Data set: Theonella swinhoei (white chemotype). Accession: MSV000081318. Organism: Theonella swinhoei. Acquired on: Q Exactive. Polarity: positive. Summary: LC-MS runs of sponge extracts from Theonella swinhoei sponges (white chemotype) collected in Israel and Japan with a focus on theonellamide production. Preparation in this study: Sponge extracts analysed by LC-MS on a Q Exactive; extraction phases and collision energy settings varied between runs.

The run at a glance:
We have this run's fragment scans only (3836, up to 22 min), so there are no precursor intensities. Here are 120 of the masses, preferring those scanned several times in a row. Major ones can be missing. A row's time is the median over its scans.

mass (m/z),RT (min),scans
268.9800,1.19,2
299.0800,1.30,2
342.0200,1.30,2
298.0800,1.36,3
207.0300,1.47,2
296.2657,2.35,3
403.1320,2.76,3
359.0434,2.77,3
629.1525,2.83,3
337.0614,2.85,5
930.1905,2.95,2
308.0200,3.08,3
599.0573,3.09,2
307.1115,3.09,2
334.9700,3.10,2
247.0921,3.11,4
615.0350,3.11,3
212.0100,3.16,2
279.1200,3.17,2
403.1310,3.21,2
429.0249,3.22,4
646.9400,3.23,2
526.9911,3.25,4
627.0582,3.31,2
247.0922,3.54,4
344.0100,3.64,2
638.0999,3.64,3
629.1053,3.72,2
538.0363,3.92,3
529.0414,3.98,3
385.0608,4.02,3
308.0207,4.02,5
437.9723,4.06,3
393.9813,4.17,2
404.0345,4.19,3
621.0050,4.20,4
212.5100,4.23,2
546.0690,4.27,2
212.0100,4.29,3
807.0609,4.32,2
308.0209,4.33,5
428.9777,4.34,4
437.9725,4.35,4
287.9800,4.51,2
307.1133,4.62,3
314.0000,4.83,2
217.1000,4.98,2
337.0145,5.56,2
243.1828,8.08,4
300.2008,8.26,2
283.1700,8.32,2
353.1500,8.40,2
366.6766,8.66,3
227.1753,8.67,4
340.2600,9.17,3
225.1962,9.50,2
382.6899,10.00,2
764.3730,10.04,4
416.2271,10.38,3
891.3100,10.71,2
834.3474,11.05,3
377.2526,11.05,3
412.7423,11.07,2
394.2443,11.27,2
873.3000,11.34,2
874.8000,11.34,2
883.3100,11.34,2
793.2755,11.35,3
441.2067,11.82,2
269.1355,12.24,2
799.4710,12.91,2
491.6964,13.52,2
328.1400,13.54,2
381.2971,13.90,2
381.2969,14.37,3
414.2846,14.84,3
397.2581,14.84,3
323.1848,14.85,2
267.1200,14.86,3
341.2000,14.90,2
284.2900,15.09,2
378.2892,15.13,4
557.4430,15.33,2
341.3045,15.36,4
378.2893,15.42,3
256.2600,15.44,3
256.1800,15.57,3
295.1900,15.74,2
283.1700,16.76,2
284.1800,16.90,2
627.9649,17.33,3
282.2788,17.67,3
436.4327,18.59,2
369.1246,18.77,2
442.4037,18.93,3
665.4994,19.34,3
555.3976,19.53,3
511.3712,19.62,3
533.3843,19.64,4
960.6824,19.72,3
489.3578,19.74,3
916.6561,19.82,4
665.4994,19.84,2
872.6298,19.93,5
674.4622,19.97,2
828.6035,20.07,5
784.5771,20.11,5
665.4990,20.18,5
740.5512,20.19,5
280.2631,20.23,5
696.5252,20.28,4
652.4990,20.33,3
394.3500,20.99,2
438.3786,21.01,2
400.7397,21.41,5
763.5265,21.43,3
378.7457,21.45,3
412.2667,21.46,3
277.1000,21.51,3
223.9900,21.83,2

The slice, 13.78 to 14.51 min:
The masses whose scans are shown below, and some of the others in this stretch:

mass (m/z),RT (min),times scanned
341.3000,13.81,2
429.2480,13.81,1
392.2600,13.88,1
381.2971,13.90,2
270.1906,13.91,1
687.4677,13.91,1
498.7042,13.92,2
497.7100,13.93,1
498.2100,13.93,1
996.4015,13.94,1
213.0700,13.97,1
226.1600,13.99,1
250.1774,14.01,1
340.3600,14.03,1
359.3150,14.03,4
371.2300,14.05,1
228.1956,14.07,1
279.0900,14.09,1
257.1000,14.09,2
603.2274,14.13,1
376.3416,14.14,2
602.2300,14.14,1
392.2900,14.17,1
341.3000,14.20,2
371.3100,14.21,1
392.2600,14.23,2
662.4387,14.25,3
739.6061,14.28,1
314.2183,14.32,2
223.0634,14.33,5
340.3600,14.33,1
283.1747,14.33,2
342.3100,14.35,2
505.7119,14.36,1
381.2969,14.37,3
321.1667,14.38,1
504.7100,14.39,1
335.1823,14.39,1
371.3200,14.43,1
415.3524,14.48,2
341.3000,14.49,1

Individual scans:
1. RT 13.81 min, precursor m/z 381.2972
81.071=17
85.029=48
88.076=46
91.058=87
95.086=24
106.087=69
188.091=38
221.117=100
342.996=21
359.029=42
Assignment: By mass alone: 106.087 C4H12NO2+, 95.086 C7H11+, 88.076 C4H10NO+, 85.029 C4H5O2+, 81.071 C6H9+.

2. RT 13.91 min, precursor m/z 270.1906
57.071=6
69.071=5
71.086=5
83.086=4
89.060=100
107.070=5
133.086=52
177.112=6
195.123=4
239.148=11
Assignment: [M+NH4]+ of C11H24O6; a weak lead is 2,5,8,11,14-Pentaoxahexadecan-16-ol, COCCOCCOCCOCCOCCO or something close to it. Estimated probability 0.61. Likely class: Organooxygen compounds.
Chance of each structure for C11H24O6 [M+NH4]+:
2,5,8,11,14-Pentaoxahexadecan-16-ol, COCCOCCOCCOCCOCCO, p=0.30
none of these, p=0.70
Annotated peaks:
195.123 C8H19O5+ (C3H9NO lost)
177.112 C8H17O4+
133.086 C6H13O3+
107.070 C4H11O3+
89.060 C4H9O2+
83.086 C6H11+
71.086 C5H11+
69.071 C5H9+
57.071 C4H9+

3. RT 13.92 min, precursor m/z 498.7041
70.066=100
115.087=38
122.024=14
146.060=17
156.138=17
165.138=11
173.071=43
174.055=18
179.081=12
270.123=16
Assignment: By mass alone: 115.087 C5H11N2O+, 70.066 C4H8N+.

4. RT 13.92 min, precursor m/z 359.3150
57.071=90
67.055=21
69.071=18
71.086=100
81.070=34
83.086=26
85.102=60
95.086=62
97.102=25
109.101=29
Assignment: Lipid MG 18:0 (C21H42O4, [M+H]+), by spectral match. (monoacylglycerol).
Annotated peaks:
109.101 C8H13+
97.102 C7H13+
95.086 C7H11+
85.102 C6H13+
83.086 C6H11+
81.070 C6H9+
71.086 C5H11+
69.071 C5H9+
67.055 C5H7+
57.071 C4H9+

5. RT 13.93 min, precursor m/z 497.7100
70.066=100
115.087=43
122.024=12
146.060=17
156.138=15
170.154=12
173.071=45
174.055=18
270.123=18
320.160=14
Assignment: By mass alone: 156.138 C9H18NO+, 122.024 C6H4NO2+, 115.087 C5H11N2O+, 70.066 C4H8N+.

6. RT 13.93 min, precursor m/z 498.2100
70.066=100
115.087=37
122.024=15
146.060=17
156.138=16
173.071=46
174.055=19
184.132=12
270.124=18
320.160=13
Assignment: By mass alone: 115.087 C5H11N2O+, 70.066 C4H8N+.

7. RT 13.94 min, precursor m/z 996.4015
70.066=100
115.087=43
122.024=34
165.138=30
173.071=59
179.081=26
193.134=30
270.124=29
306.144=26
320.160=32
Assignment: By mass alone: 115.087 C5H11N2O+, 70.066 C4H8N+.

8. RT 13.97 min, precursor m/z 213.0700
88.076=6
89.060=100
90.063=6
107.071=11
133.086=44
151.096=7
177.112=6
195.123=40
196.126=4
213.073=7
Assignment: By mass alone: 88.076 C4H10NO+.

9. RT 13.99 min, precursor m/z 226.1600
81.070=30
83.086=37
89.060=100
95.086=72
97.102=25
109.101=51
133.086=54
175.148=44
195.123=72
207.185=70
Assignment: By mass alone: 95.086 C7H11+, 81.070 C6H9+.

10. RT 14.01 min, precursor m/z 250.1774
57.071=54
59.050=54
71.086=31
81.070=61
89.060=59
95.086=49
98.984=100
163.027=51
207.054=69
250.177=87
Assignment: Composition C13H25NNaO2+; not identified further. Estimated probability 0.97. Likely class: Fatty Acyls. This ion alone may not settle the call.
Annotated peaks:
250.177 C13H25NNaO2+ (precursor)
95.086 C7H11+
81.070 C6H9+
71.086 C5H11+
59.050 C3H7O+
57.071 C4H9+

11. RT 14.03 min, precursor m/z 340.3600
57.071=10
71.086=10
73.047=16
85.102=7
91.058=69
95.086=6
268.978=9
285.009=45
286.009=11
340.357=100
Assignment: By mass alone: 95.086 C7H11+, 85.102 C6H13+, 71.086 C5H11+, 57.071 C4H9+.

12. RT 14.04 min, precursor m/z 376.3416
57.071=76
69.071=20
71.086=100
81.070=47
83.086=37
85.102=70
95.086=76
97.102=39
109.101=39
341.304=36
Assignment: Likely the lipid MG 18:0 (C21H42O4, [M+NH4]+). Estimated probability 0.86.
Annotated peaks:
109.101 C8H13+
97.102 C7H13+
95.086 C7H11+
85.102 C6H13+
83.086 C6H11+
81.070 C6H9+
71.086 C5H11+
69.071 C5H9+
57.071 C4H9+

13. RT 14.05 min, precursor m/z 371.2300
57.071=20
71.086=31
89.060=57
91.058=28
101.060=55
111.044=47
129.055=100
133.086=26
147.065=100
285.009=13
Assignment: By mass alone: 129.055 C6H9O3+, 111.044 C6H7O2+, 101.060 C5H9O2+, 89.060 C4H9O2+, 71.086 C5H11+.

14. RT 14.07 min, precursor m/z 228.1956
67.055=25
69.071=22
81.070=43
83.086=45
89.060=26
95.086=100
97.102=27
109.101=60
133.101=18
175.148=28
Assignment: Composition C13H26NO2+; not identified further. Estimated probability 1.00. Likely class: Fatty Acyls.
Annotated peaks:
175.148 C13H19+ (2 H2O + NH3 lost)
133.101 C10H13+
109.101 C8H13+
97.102 C7H13+
95.086 C7H11+
83.086 C6H11+
81.070 C6H9+
69.071 C5H9+
67.055 C5H7+

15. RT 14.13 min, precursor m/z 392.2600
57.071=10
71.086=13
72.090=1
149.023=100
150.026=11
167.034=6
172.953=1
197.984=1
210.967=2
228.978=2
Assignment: By mass alone: 71.086 C5H11+, 57.071 C4H9+.

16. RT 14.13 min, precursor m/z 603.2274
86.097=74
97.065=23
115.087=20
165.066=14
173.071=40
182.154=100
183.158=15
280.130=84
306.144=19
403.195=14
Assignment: By mass alone: 115.087 C5H11N2O+, 97.065 C6H9O+, 86.097 C5H12N+.

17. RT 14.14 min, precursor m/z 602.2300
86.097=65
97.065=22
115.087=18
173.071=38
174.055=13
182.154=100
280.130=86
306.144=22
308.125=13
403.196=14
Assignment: By mass alone: 115.087 C5H11N2O+, 97.065 C6H9O+, 86.097 C5H12N+.

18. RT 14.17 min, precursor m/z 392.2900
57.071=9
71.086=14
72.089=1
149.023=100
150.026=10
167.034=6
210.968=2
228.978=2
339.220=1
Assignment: By mass alone: 71.086 C5H11+, 57.071 C4H9+.

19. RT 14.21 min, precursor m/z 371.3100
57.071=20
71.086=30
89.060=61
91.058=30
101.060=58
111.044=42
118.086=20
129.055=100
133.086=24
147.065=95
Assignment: By mass alone: 129.055 C6H9O3+, 118.086 C5H12NO2+, 111.044 C6H7O2+, 101.060 C5H9O2+, 89.060 C4H9O2+, 71.086 C5H11+.

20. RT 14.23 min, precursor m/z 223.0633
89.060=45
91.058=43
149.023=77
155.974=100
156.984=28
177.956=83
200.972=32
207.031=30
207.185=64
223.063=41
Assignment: Tentative composition C8H15O5S+. This spectrum alone may not be enough to confirm it. Some main peaks are unassigned, so the spectrum may be mixed.

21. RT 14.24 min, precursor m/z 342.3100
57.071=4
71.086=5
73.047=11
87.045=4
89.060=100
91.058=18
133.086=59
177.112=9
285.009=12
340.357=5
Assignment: By mass alone: 89.060 C4H9O2+, 71.086 C5H11+.

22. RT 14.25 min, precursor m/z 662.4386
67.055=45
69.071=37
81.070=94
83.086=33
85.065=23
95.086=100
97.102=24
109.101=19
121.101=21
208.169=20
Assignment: C34H65NO9P+; most likely C34H64NO9P as [M+H]+. No structure assigned. Estimated probability 0.71.
Annotated peaks:
208.169 C13H22NO+
121.101 C9H13+
109.101 C8H13+
97.102 C7H13+
95.086 C7H11+
85.065 C5H9O+
83.086 C6H11+
81.070 C6H9+
69.071 C5H9+
67.055 C5H7+

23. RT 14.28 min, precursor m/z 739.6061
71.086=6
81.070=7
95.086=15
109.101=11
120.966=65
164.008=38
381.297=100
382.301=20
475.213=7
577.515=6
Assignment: Composition C42H84NaO8+; not identified further.

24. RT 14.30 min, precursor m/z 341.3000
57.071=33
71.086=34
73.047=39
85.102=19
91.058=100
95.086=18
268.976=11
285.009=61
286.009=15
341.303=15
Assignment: By mass alone: 95.086 C7H11+, 85.102 C6H13+, 71.086 C5H11+.

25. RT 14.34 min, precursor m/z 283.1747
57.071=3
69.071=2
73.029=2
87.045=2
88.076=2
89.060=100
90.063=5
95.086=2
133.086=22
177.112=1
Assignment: Tentatively Hexaethylene glycol, OCCOCCOCCOCCOCCOCCO (C12H26O7, [M+H]+). Estimated probability 0.55. Likely class: Organooxygen compounds.
Chance of each structure for C12H26O7 [M+H]+:
Hexaethylene glycol, OCCOCCOCCOCCOCCOCCO, p=0.55
none of these, p=0.45
Annotated peaks:
133.086 C6H13O3+
89.060 C4H9O2+

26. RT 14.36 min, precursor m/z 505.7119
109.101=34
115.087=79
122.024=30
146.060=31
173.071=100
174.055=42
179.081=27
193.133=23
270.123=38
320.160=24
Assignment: By mass alone: 115.087 C5H11N2O+, 109.101 C8H13+.

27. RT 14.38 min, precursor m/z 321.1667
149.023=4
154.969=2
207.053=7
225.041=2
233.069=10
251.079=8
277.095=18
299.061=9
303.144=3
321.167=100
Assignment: Tentative composition C16H26NaO5+. This spectrum alone may not be enough to confirm it.

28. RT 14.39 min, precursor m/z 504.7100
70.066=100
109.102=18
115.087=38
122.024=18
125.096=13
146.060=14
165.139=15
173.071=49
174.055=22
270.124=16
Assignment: By mass alone: 165.139 C10H17N2+, 125.096 C8H13O+, 115.087 C5H11N2O+, 109.102 C8H13+, 70.066 C4H8N+.

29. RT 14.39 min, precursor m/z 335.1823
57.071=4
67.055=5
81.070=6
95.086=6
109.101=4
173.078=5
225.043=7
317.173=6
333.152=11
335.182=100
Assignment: Tentative composition C17H28NaO5+. This spectrum alone may not be enough to confirm it. Estimated probability 0.66.
Chance of each structure for C17H28O5 [M+Na]+:
Arteether, CCOC1OC2OC3(C)CCC4C(C)CCC(C1C)C24OO3, p=0.06
C=CCC1(C)C2OC(C)(C)OC2OC1(C)C1COC(C)(C)O1, p=0.04
none of these, p=0.90
Annotated peaks:
335.182 C17H28NaO5+ (precursor)
317.173 C17H26NaO4+ (H2O lost)
173.078 C6H14NaO4+
109.101 C8H13+
95.086 C7H11+
81.070 C6H9+
67.055 C5H7+
57.071 C4H9+

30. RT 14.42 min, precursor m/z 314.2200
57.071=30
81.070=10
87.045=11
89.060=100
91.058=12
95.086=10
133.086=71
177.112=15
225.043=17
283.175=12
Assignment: By mass alone: 95.086 C7H11+, 89.060 C4H9O2+, 87.045 C4H7O2+, 81.070 C6H9+, 57.071 C4H9+.

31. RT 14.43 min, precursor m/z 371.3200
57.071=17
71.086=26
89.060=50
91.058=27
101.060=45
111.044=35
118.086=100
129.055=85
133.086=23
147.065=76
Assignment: By mass alone: 133.086 C6H13O3+, 129.055 C6H9O3+, 118.086 C5H12NO2+, 111.044 C6H7O2+, 101.060 C5H9O2+, 89.060 C4H9O2+, 71.086 C5H11+.

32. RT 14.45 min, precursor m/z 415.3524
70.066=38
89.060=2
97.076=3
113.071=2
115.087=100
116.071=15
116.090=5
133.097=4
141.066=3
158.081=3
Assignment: C23H47N2O4+; most likely C23H46N2O4 as [M+H]+. No structure assigned. Estimated probability 0.97. Likely class: Carboxylic acids and derivatives.
Chance of each structure for C23H46N2O4 [M+H]+:
3-hydroxyoctadecanoyl ornithine, CCCCCCCCCCCCCCCC(O)CC(=O)NC(CCCN)C(=O)O, p=0.20
none of these, p=0.80
Annotated peaks:
116.071 C5H10NO2+
115.087 C5H11N2O+
70.066 C4H8N+

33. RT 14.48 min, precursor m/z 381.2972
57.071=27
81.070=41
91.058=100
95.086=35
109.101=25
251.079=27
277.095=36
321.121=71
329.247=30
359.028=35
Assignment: Composition C21H42NaO4+; not identified further. This ion alone may not settle the call. Some main peaks are unassigned, so the spectrum may be mixed.

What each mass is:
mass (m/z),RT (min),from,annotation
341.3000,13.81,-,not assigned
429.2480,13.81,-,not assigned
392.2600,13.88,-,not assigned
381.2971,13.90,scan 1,not assigned
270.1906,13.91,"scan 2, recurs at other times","tentatively 2,5,8,11,14-Pentaoxahexadecan-16-ol or an isomer, C11H24O6 [M+NH4]+, usually a lab contaminant (perhaps background, or a peak's tail)"
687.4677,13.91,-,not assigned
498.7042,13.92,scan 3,not assigned
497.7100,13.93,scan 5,not assigned
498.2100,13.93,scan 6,not assigned
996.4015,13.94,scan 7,not assigned
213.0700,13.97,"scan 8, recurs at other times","not assigned (perhaps background, or a peak's tail)"
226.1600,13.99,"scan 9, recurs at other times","not assigned (perhaps background, or a peak's tail)"
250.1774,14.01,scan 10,probably C13H25NNaO2+
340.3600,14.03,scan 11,not assigned
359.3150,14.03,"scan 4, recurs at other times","putatively MG 18:0, C21H42O4 [M+H]+ (perhaps background, or a peak's tail)"
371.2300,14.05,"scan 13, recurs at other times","not assigned (perhaps background, or a peak's tail)"
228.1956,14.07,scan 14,C13H26NO2+
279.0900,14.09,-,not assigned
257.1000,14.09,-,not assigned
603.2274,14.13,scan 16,not assigned
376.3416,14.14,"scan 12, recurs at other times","likely MG 18:0, C21H42O4 [M+NH4]+ (perhaps background, or a peak's tail)"
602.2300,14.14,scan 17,not assigned
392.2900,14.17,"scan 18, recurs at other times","not assigned (perhaps background, or a peak's tail)"
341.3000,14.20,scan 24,not assigned
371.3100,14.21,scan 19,not assigned
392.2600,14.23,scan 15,not assigned
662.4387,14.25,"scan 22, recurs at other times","probably C34H64NO9P [M+H]+ (perhaps background, or a peak's tail)"
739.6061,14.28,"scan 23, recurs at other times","probably C42H84NaO8+ (perhaps background, or a peak's tail)"
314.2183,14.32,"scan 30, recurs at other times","not assigned (perhaps background, or a peak's tail)"
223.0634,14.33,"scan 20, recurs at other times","tentatively C8H15O5S+ (the spectrum may be mixed) (perhaps background, or a peak's tail)"
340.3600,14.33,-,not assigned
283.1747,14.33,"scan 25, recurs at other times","tentatively Hexaethylene glycol, C12H26O7 [M+H]+, usually a lab contaminant (perhaps background, or a peak's tail)"
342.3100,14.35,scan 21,not assigned
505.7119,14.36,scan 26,not assigned
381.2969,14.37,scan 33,probably C21H42NaO4+ (the spectrum may be mixed)
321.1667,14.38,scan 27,tentatively C16H26NaO5+
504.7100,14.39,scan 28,not assigned
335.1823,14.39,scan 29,tentatively C17H28NaO5+
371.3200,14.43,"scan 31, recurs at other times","not assigned (perhaps background, or a peak's tail)"
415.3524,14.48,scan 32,probably C23H46N2O4 [M+H]+
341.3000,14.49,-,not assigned